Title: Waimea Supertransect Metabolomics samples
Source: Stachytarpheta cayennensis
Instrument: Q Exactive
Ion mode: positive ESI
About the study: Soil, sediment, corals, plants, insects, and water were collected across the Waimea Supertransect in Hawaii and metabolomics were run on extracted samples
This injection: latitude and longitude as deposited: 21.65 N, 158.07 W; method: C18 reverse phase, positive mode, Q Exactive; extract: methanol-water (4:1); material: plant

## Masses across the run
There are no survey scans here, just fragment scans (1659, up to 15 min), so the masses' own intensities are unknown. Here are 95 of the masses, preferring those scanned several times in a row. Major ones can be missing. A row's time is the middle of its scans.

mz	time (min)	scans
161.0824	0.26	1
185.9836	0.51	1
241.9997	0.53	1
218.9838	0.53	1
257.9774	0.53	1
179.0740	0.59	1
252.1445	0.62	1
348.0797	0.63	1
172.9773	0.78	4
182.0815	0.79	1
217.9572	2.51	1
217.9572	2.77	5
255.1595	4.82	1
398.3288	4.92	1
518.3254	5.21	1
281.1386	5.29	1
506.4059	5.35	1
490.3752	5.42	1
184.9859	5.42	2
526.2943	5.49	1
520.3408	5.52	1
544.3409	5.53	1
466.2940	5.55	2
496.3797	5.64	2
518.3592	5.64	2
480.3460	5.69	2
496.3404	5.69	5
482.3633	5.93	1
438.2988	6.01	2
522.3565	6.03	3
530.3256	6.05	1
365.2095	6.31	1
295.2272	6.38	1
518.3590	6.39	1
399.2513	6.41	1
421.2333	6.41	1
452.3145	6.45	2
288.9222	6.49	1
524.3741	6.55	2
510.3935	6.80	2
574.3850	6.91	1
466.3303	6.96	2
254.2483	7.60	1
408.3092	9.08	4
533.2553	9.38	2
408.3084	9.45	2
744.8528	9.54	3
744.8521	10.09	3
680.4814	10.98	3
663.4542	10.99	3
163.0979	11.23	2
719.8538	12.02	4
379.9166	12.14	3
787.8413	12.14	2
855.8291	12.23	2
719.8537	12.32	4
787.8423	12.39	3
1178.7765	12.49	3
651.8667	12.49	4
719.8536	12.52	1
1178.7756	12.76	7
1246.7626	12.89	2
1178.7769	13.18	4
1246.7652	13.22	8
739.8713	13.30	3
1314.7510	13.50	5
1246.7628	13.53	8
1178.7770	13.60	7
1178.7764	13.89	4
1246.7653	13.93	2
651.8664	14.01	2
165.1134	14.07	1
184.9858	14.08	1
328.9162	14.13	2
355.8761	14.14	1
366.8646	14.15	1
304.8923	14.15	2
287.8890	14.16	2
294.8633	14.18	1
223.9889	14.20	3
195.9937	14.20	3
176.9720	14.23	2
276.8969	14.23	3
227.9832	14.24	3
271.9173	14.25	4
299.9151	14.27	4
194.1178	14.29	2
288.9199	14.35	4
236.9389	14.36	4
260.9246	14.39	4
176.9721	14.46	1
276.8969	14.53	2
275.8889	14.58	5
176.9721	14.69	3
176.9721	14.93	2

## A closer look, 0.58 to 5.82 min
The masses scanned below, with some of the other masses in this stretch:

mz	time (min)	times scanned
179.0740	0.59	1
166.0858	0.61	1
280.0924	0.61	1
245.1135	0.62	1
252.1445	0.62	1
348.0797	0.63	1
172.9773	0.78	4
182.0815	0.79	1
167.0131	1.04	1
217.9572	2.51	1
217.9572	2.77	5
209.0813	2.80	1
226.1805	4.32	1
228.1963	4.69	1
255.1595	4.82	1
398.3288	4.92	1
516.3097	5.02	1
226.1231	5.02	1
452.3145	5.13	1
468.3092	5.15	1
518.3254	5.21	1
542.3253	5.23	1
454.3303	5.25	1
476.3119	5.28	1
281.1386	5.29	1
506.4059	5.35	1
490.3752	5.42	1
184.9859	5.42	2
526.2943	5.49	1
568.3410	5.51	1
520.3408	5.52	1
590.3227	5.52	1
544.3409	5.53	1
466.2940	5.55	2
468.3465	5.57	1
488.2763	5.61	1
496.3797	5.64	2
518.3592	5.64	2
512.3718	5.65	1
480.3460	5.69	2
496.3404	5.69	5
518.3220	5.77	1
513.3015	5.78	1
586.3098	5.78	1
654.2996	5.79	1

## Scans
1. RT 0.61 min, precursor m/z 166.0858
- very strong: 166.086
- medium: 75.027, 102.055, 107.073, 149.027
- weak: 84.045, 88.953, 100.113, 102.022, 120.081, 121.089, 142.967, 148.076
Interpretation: No confident formula. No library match.

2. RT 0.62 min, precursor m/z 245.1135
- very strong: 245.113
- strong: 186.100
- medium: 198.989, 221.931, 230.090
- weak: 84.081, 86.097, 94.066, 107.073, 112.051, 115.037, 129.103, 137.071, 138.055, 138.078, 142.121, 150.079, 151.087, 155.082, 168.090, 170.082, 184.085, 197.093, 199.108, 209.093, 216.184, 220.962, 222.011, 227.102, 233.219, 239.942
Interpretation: Likely Palythine, COC1=C(NCC(=O)O)CC(O)(CO)CC1=N (C10H16N2O5, [M+H]+). Estimated probability 0.75.
Ranked candidates for C10H16N2O5 [M+H]+:
Palythine, COC1=C(NCC(=O)O)CC(O)(CO)CC1=N 0.75
not listed 0.25
Peaks:
84.081 C5H10N+
86.097 C5H12N+
94.066 C6H8N+
129.103 C6H13N2O+
137.071 C7H9N2O+
138.055 C7H8NO2+
197.093 C9H13N2O3+ (loss of CH4O2)
199.108 C9H15N2O3+ (loss of CH2O2)
209.093 C10H13N2O3+ (loss of 2 H2O)
230.090 C9H14N2O5+•
245.113 precursor

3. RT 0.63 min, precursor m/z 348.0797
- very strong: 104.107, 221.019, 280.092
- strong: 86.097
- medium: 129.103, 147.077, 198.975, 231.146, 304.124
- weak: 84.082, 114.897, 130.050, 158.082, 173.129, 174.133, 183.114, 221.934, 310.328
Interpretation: No confident formula. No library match.

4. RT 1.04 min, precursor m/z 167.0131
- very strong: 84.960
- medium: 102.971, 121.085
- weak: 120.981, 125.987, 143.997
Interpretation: Reads as inorganic or metal-containing ion. Estimated probability 0.80.

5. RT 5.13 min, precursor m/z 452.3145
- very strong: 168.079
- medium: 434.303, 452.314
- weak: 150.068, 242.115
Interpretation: Best ion formula, uncertain: C22H47NO6P+. Estimated probability 0.80.
Peaks:
168.079 C5H15NO3P+
452.314 precursor

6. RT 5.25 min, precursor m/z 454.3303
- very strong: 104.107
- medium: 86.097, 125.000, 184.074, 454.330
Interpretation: Likely the lipid LPC O-14:0 (C22H48NO6P, [M+H]+). Estimated probability 0.80.
Peaks:
86.097 C5H12N+
104.107 C5H14NO+
125.000 C2H6O4P+
184.074 C5H15NO4P+
454.330 precursor

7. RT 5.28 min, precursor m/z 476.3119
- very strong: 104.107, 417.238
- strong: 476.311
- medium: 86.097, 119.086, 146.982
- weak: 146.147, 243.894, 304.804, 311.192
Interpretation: Appears at about the same time as scan 6, and together they fit one molecule, C22H48NO6P, as [M+H]+ there and [M+Na]+ here. So this ion is probably C22H48NNaO6P+.

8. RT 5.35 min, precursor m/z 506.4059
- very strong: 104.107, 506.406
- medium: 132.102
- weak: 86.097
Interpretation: Tentative formulas, best first: C27H56NO7+ 0.84. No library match.

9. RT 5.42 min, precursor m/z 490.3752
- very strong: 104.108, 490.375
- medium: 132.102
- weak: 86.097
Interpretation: Likely LDGCC 16:0, CCCCCCCCCCCCCCCC(=O)OCC(O)COC(OCC[N+](C)(C)C)C(=O)[O-] or a close isomer (C26H51NO7, [M+H]+). Estimated probability 0.84.
Peaks:
104.108 C5H14NO+
132.102 C6H14NO2+
490.375 precursor

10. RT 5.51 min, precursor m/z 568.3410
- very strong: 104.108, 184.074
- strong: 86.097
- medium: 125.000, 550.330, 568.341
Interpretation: [M+H]+ of LPC 22:6, C30H50NO7P (rule-based lipid annotation). The chain is known only by its carbons and double bonds.
Peaks:
86.097 C5H12N+
104.108 C5H14NO+
125.000 C2H6O4P+
184.074 C5H15NO4P+
550.330 C30H49NO6P+ (loss of H2O)
568.341 precursor

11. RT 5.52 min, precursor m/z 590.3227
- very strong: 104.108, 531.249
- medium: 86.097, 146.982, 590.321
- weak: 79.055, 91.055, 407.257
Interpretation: Comes out with scan 10, and the two masses fit one molecule, C30H50NO7P, as [M+H]+ there and [M+Na]+ here. A weak lead: LPC 22:6, C30H50NO7P, [M+Na]+. Estimated probability 0.68.
Peaks:
86.097 C5H12N+
104.108 C5H14NO+
146.982 C2H5NaO4P+
531.249 C27H41NaO7P+ (loss of C3H9N)
590.321 precursor

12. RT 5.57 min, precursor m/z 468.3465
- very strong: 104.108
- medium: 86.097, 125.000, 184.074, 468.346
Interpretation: Likely the lipid LPC O-15:0 (C23H50NO6P, [M+H]+). Estimated probability 0.83.
Peaks:
86.097 C5H12N+
104.108 C5H14NO+
125.000 C2H6O4P+
184.074 C5H15NO4P+
468.346 precursor

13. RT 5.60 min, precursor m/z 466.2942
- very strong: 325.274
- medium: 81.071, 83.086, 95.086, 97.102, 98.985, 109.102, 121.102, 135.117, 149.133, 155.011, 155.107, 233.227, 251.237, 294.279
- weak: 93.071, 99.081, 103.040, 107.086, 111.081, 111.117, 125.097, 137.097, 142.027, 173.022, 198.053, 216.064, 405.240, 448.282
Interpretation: [M+H]+ of LPE 17:1, C22H44NO7P (rule-based lipid annotation). The chain is known only by its carbons and double bonds.
Peaks:
81.071 C6H9+
83.086 C6H11+
95.086 C7H11+
97.102 C7H13+
98.985 H4O4P+
109.102 C8H13+
121.102 C9H13+
135.117 C10H15+
149.133 C11H17+
155.011 C3H8O5P+
155.107 C9H15O2+
233.227 C17H29+
251.237 C17H31O+
325.274 C20H37O3+

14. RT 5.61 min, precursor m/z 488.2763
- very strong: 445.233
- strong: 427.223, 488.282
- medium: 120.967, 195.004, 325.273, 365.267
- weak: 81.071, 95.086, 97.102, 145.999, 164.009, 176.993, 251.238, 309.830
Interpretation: Elutes with scan 13, and the two masses fit one molecule, C22H44NO7P, as [M+H]+ there and [M+Na]+ here. So this ion is probably C22H44NNaO7P+.

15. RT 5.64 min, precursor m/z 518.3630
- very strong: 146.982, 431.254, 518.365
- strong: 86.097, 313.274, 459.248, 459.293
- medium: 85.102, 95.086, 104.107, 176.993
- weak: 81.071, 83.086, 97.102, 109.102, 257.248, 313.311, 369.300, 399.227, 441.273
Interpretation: No confident formula. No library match.

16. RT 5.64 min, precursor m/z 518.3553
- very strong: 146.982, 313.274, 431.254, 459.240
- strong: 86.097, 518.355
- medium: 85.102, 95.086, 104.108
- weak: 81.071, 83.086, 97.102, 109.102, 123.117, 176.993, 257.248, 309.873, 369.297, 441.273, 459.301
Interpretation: No confident formula. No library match.

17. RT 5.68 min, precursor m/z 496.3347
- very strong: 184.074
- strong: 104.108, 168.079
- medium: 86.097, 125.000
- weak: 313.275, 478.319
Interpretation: No confident formula. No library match.

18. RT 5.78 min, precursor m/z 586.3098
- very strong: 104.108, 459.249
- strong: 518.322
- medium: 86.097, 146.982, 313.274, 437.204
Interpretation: No confident formula. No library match.

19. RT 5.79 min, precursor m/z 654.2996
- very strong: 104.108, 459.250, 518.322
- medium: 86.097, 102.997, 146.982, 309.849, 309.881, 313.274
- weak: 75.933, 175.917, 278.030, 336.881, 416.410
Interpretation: No confident formula. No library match.

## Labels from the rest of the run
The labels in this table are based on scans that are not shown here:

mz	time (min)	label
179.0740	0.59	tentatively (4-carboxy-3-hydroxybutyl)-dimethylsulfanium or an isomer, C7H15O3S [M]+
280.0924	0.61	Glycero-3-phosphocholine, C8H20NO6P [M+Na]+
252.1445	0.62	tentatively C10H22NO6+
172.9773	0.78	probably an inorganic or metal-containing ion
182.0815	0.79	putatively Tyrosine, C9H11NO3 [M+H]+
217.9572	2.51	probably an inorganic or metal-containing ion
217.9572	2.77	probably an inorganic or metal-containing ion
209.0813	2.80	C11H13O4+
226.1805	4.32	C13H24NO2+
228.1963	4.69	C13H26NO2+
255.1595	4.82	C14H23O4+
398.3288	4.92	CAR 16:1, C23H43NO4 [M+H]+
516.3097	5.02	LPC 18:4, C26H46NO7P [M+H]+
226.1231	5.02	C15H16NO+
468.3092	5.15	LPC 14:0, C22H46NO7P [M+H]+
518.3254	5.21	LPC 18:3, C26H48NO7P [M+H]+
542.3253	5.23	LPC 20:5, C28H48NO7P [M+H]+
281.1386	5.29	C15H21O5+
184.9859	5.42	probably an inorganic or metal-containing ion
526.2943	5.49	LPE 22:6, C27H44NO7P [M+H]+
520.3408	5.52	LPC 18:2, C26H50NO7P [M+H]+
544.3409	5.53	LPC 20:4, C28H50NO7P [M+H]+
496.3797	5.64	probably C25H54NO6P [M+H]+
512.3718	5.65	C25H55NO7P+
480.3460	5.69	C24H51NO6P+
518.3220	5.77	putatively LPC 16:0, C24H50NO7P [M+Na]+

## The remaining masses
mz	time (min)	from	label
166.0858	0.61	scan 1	unassigned
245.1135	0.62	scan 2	likely Palythine, C10H16N2O5 [M+H]+
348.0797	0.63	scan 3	unassigned
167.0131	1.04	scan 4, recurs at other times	probably an inorganic or metal-containing ion (perhaps background, or a peak's tail)
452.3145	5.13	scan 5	tentatively C22H47NO6P+
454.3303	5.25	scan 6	likely LPC O-14:0, C22H48NO6P [M+H]+
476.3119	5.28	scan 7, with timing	probably [M+Na]+ of the molecule that gives 454.3303 (likely LPC O-14:0)
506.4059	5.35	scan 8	unassigned
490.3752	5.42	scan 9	likely LDGCC 16:0 or an isomer, C26H51NO7 [M+H]+
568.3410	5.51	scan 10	LPC 22:6, C30H50NO7P [M+H]+
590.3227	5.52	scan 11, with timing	probably [M+Na]+ of the molecule that gives 568.3410 (LPC 22:6)
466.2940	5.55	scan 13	LPE 17:1, C22H44NO7P [M+H]+
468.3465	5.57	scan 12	likely LPC O-15:0, C23H50NO6P [M+H]+
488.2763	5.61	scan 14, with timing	probably [M+Na]+ of the molecule that gives 466.2940 (LPE 17:1)
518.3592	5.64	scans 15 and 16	unassigned
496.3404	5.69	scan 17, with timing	probably [M+H]+ of the molecule that gives 518.3220 (putatively LPC 16:0)
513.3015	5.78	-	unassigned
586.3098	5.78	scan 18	unassigned
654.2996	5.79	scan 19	unassigned

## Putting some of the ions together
- At 5.25 min, 2 masses probably come from one molecule, likely LPC O-14:0 (C22H48NO6P): 454.3303 [M+H]+ and 476.3119 [M+Na]+.
- At 5.51 min, 2 masses probably come from one molecule, LPC 22:6 (C30H50NO7P): 568.3410 [M+H]+ and 590.3227 [M+Na]+.
- At 5.55 min, 2 masses probably come from one molecule, LPE 17:1 (C22H44NO7P): 466.2940 [M+H]+ and 488.2763 [M+Na]+.
- At 5.77 min, 2 masses probably come from one molecule, putatively LPC 16:0 (C24H50NO7P): 518.3220 [M+Na]+ and 496.3404 [M+H]+.